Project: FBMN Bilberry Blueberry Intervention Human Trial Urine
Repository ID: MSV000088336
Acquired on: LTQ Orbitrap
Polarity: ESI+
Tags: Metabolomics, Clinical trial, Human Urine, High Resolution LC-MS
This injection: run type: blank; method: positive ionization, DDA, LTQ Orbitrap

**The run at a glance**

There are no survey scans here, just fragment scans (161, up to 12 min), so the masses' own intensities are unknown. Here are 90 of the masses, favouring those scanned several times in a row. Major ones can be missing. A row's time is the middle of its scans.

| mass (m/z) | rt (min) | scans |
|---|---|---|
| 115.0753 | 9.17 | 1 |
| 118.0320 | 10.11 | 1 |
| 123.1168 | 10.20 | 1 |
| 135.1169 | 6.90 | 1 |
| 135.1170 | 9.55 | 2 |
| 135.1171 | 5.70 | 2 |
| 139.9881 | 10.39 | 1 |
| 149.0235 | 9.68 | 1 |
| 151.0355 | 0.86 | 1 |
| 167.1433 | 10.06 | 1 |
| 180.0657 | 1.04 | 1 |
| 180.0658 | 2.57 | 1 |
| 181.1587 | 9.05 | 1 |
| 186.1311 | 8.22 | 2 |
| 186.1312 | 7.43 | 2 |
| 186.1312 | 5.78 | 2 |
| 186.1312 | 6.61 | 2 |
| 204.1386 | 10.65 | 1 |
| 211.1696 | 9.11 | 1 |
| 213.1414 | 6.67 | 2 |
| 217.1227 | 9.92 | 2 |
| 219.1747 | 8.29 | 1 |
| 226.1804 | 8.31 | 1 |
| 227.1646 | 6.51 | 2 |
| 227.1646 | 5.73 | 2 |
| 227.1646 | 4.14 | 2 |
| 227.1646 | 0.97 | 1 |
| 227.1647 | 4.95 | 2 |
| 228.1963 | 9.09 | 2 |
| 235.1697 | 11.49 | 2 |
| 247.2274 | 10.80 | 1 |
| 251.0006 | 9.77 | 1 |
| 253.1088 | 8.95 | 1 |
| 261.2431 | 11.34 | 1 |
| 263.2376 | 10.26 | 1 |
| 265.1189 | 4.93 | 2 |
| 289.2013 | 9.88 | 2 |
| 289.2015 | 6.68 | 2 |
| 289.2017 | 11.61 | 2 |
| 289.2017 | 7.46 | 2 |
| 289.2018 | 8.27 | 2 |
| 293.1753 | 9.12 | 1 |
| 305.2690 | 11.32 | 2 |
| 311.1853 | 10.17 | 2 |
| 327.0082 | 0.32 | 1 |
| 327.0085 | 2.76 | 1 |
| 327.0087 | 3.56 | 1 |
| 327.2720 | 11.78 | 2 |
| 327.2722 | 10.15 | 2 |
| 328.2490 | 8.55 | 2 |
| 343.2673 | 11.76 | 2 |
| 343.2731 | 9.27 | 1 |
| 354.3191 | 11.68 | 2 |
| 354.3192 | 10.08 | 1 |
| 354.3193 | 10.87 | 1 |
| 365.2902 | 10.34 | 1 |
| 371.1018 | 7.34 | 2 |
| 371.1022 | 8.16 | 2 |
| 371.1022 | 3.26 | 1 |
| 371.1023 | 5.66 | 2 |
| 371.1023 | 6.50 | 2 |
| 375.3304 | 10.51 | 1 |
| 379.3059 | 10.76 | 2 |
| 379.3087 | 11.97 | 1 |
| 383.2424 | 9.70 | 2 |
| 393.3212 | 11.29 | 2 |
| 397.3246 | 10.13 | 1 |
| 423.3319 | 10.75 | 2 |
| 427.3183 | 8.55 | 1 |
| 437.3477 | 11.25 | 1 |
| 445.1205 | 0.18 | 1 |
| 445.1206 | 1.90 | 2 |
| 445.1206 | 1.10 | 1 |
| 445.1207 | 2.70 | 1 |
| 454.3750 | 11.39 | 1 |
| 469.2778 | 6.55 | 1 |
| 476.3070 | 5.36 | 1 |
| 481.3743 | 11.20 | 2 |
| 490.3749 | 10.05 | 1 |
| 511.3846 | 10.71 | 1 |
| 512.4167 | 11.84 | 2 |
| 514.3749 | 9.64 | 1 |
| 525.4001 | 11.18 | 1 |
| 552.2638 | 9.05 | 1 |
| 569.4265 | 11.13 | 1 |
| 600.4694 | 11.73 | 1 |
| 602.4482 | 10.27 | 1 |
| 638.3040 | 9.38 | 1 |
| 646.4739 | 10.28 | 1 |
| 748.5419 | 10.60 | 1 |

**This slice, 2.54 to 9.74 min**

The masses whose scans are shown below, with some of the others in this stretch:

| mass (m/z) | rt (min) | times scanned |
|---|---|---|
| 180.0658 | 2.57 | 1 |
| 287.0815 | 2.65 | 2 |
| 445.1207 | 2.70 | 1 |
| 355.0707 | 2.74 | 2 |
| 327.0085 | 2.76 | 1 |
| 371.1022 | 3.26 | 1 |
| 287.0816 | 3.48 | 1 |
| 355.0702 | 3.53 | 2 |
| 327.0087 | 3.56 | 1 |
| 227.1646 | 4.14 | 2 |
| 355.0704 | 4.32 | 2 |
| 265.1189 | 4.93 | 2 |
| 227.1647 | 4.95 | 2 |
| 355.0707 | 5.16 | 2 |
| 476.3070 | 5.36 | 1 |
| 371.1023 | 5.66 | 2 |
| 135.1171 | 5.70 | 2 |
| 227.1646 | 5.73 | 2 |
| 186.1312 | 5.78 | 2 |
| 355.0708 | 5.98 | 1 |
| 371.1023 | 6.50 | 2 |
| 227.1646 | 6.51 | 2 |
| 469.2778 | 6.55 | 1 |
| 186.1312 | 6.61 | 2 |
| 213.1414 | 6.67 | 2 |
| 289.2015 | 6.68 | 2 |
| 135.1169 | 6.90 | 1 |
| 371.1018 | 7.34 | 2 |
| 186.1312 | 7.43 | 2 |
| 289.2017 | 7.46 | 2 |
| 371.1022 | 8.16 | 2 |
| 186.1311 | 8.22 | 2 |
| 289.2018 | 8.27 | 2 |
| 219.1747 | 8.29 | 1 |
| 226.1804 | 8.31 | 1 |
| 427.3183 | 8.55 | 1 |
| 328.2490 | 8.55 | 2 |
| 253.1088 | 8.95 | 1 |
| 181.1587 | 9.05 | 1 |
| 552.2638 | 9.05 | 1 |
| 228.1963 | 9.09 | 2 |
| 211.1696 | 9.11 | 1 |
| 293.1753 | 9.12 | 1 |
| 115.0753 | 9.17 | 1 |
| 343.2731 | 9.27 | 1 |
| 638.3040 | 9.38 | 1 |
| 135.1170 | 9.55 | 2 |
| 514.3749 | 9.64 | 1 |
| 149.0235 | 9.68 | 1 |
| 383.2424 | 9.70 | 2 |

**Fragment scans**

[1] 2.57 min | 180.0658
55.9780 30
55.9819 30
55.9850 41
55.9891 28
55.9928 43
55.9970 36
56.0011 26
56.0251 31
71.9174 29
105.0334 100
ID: Ion formula probably C9H10NO3+. Much of the strong signal is not assigned to this ion.

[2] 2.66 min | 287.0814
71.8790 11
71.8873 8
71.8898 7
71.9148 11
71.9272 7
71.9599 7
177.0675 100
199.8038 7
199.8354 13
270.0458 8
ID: Ion formula probably C9H21O6P2+. This scan alone may not settle the call. (p = 0.65).
Peak assignments: 177.0675 = C7H14O3P+
Structure candidates for C9H20O6P2 [M+H]+, most likely first: 31% CCC1(COP(C)(=O)OC)COP(C)(=O)OC1 | 69% other

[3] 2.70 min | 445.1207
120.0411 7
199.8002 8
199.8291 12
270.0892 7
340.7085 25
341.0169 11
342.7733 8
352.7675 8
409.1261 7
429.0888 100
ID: Reads as siloxane background ion. This scan alone may not settle the call. (p = 0.93)

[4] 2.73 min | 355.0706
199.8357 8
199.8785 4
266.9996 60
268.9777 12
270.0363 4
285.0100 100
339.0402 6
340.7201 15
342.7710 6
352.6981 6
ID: Reads as siloxane background ion. (p = 0.95)

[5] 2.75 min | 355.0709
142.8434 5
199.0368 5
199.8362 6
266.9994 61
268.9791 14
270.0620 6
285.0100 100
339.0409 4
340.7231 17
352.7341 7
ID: Reads as siloxane background ion. (p = 0.95)

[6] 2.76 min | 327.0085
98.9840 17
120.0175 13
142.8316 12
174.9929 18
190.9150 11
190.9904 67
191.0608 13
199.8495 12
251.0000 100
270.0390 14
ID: Ion formula probably C9H19Cl3O4P+.

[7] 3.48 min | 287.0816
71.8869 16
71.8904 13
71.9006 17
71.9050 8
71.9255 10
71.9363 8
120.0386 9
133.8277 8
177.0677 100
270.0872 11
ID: Ion formula probably C9H21O6P2+. This scan alone may not settle the call. (p = 0.57).
Peak assignments: 177.0677 = C7H14O3P+
Structure candidates for C9H20O6P2 [M+H]+, most likely first: 21% CCC1(COP(C)(=O)OC)COP(C)(=O)OC1 | 79% other

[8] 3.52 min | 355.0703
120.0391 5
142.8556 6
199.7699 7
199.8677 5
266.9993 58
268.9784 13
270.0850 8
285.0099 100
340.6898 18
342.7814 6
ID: Reads as siloxane background ion. (p = 0.95)

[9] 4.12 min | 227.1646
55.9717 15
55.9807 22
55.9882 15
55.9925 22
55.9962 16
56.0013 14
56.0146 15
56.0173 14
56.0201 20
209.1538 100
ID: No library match. Formula candidates: C13H23O3+ 0.30. Precursor loses H2O to 209.1538.

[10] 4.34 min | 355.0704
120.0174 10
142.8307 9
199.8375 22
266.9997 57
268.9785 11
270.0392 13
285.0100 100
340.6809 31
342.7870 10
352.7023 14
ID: Reads as inorganic or metal-containing ion. (p = 0.65)

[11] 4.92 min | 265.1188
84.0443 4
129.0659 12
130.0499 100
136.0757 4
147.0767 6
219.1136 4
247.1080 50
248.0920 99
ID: C13H16N2O4, [M+H]+: Phenylacetylglutamine or an isomer (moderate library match). O=C(O)C(CCC(N)=O)NC(=O)Cc1ccccc1. Compound class: Organic acids and derivatives > Carboxylic acids and derivatives.
Peak assignments: 84.0443 = C4H6NO+ | 129.0659 = C5H9N2O2+ | 130.0499 = C5H8NO3+ | 136.0757 = C8H10NO+ | 147.0767 = C5H11N2O3+ | 247.1080 = C13H15N2O3+ (H2O lost) | 248.0920 = C13H14NO4+ (NH3 lost)

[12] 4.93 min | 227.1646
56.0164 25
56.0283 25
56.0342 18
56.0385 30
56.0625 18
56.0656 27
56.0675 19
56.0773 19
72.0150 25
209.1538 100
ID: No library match. No formula scored well. Precursor loses H2O to 209.1538.

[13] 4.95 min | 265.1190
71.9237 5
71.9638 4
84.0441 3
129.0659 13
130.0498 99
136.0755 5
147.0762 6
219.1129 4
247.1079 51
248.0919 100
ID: Tentative: Phenylacetylglutamine (C13H16N2O4, [M+H]+), NC(=O)CCC(NC(=O)Cc1ccccc1)C(=O)O, or a close isomer. Compound class: Organic acids and derivatives / Carboxylic acids and derivatives.
Peak assignments: 84.0441 = C4H6NO+ | 129.0659 = C5H9N2O2+ | 130.0498 = C5H8NO3+ | 136.0755 = C8H10NO+ | 147.0762 = C5H11N2O3+ | 247.1079 = C13H15N2O3+ (H2O lost) | 248.0919 = C13H14NO4+ (NH3 lost)

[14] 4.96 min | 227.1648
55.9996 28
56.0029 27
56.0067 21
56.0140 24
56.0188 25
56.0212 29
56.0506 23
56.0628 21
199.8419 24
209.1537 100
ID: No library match. No formula scored well. Precursor loses H2O to 209.1537.

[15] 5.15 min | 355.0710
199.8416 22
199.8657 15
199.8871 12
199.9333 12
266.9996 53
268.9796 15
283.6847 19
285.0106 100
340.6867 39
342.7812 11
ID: Reads as inorganic or metal-containing ion. (p = 0.65)

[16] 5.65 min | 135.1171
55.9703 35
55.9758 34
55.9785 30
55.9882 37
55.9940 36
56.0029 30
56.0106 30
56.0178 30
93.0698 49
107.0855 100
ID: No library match. No formula scored well. Precursor loses C2H4 to 107.0855, C3H6 to 93.0698.

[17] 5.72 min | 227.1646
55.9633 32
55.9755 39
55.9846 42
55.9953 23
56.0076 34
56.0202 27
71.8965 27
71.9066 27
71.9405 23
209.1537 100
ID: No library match. No formula scored well. Precursor loses H2O to 209.1537.

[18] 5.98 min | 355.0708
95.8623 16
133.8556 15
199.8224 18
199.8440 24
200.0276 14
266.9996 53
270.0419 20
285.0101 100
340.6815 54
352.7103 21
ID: Reads as inorganic or metal-containing ion. (p = 0.65)

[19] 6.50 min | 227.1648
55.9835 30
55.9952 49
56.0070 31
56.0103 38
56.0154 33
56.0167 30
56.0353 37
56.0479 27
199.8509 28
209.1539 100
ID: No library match. No formula scored well. Precursor loses H2O to 209.1539.

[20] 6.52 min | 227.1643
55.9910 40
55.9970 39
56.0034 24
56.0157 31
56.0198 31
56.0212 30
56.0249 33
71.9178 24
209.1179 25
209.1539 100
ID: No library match. No formula scored well. Precursor loses H2O to 209.1539.

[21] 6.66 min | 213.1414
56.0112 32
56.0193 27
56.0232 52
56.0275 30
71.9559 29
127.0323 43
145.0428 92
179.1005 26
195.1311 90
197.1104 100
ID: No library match. No formula scored well. Precursor loses H2O to 195.1311.

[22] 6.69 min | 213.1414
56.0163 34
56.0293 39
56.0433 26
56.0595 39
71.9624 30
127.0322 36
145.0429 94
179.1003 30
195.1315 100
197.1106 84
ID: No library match. No formula scored well. Precursor loses H2O to 195.1315.

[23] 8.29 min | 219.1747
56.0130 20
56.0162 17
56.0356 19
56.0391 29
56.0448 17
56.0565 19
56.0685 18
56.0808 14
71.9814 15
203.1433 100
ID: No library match. No formula scored well.

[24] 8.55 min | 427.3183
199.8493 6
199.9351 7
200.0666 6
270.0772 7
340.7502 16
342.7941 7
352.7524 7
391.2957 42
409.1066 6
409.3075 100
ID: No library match. No formula scored well. Precursor loses H2O to 409.3075, 2 H2O to 391.2957.

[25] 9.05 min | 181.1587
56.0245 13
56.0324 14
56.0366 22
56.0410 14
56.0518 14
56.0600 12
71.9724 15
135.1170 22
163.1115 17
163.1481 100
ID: Likely formula C12H20O ([M+H]+, ion C12H21O+). Much of the strong signal is not assigned to this ion.

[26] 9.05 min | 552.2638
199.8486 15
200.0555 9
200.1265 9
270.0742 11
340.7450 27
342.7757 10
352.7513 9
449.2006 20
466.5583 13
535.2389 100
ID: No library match. No formula scored well.

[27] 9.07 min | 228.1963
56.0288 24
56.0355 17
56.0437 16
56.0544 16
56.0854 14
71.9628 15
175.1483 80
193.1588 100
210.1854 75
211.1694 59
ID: Ion formula probably C13H26NO2+. (p = 0.60).
Peak assignments: 175.1483 = C13H19+ (2 H2O + NH3 lost) | 193.1588 = C13H21O+ (H2O + NH3 lost) | 210.1854 = C13H24NO+ (H2O lost) | 211.1694 = C13H23O2+ (NH3 lost)

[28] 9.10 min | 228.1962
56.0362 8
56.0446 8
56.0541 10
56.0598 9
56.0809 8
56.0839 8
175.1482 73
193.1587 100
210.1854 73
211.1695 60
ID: The ion is C13H26NO2+. (p = 0.91).
Peak assignments: 175.1482 = C13H19+ (2 H2O + NH3 lost) | 193.1587 = C13H21O+ (H2O + NH3 lost) | 210.1854 = C13H24NO+ (H2O lost) | 211.1695 = C13H23O2+ (NH3 lost)

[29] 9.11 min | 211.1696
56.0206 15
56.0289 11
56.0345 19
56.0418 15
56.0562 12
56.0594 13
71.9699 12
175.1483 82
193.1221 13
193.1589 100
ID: Ion formula probably C13H23O2+. (p = 0.83).
Peak assignments: 175.1483 = C13H19+ (2 H2O lost) | 193.1589 = C13H21O+ (H2O lost)

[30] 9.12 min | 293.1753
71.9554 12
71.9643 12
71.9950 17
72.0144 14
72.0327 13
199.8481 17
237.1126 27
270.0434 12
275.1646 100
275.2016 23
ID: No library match. Formula candidates: C17H25O4+ 0.32. Precursor loses H2O to 275.1646, C4H8 to 237.1126.

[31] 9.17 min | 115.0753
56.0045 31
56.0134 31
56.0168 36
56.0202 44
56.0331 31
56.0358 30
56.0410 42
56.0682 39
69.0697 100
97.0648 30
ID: The ion is C6H11O2+. Much of the strong signal is not assigned to this ion.

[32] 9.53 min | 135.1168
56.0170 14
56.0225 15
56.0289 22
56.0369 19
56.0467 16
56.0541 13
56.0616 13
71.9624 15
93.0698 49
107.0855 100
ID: The ion is C10H15+. Much of the strong signal is not assigned to this ion.

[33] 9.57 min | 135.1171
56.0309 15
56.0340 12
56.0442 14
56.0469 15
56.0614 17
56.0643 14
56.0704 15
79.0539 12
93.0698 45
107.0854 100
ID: Ion formula probably C10H15+. (p = 0.62).
Peak assignments: 79.0539 = C6H7+ (C4H8 lost) | 93.0698 = C7H9+ (C3H6 lost) | 107.0854 = C8H11+ (C2H4 lost)

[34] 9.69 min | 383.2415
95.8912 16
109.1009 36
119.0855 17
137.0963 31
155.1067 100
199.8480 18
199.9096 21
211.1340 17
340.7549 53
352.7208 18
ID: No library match. No formula scored well.

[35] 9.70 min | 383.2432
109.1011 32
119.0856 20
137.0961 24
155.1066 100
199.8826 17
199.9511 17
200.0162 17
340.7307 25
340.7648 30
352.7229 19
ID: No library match. Formula candidates: C21H35O6+ 0.09.

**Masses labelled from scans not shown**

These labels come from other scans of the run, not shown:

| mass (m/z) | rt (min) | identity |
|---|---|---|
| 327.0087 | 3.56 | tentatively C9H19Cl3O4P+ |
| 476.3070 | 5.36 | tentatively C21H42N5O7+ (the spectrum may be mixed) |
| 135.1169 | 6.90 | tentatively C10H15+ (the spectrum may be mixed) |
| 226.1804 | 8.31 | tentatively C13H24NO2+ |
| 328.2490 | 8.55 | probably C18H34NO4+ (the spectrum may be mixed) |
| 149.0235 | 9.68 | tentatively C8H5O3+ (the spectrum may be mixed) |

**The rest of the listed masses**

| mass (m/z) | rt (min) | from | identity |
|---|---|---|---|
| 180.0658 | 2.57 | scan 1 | tentatively C9H10NO3+ (the spectrum may be mixed) |
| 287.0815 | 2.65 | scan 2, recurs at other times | tentatively C9H21O6P2+ (perhaps background, or a peak's tail) |
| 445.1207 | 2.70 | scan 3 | probably a siloxane background ion |
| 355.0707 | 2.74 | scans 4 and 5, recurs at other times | probably a siloxane background ion (perhaps background, or a peak's tail) |
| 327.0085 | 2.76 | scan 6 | tentatively C9H19Cl3O4P+ |
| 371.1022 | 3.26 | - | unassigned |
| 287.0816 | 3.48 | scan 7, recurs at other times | tentatively C9H21O6P2+ (perhaps background, or a peak's tail) |
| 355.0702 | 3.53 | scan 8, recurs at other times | probably a siloxane background ion (perhaps background, or a peak's tail) |
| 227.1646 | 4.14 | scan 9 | unassigned |
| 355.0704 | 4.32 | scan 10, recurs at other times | probably an inorganic or metal-containing ion (perhaps background, or a peak's tail) |
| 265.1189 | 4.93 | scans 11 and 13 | tentatively Phenylacetylglutamine or an isomer, C13H16N2O4 [M+H]+ |
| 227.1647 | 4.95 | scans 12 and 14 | unassigned |
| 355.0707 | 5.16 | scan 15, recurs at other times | probably an inorganic or metal-containing ion (perhaps background, or a peak's tail) |
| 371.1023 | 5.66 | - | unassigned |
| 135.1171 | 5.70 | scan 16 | unassigned |
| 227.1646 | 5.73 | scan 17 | unassigned |
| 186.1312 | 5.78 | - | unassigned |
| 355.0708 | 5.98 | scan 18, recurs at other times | probably an inorganic or metal-containing ion (perhaps background, or a peak's tail) |
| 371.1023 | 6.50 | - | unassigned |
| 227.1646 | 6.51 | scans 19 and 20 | unassigned |
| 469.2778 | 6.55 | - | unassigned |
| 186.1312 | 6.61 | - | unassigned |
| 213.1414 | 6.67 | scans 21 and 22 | unassigned |
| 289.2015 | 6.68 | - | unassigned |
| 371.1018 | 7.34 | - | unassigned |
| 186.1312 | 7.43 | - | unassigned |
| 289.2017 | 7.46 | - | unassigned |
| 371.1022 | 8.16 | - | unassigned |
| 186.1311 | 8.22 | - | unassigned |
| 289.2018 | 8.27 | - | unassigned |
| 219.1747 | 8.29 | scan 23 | unassigned |
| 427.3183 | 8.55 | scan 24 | unassigned |
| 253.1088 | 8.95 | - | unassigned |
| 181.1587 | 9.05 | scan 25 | probably C12H20O [M+H]+ (the spectrum may be mixed) |
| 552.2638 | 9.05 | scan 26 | unassigned |
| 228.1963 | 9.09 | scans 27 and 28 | tentatively C13H26NO2+ |
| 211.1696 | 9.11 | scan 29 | tentatively C13H23O2+ |
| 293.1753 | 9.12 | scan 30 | unassigned |
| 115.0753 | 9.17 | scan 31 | probably C6H11O2+ (the spectrum may be mixed) |
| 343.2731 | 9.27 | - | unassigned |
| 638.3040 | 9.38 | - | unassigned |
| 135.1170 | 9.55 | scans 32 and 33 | probably C10H15+ (the spectrum may be mixed) |
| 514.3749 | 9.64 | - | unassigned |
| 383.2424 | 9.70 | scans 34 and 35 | unassigned |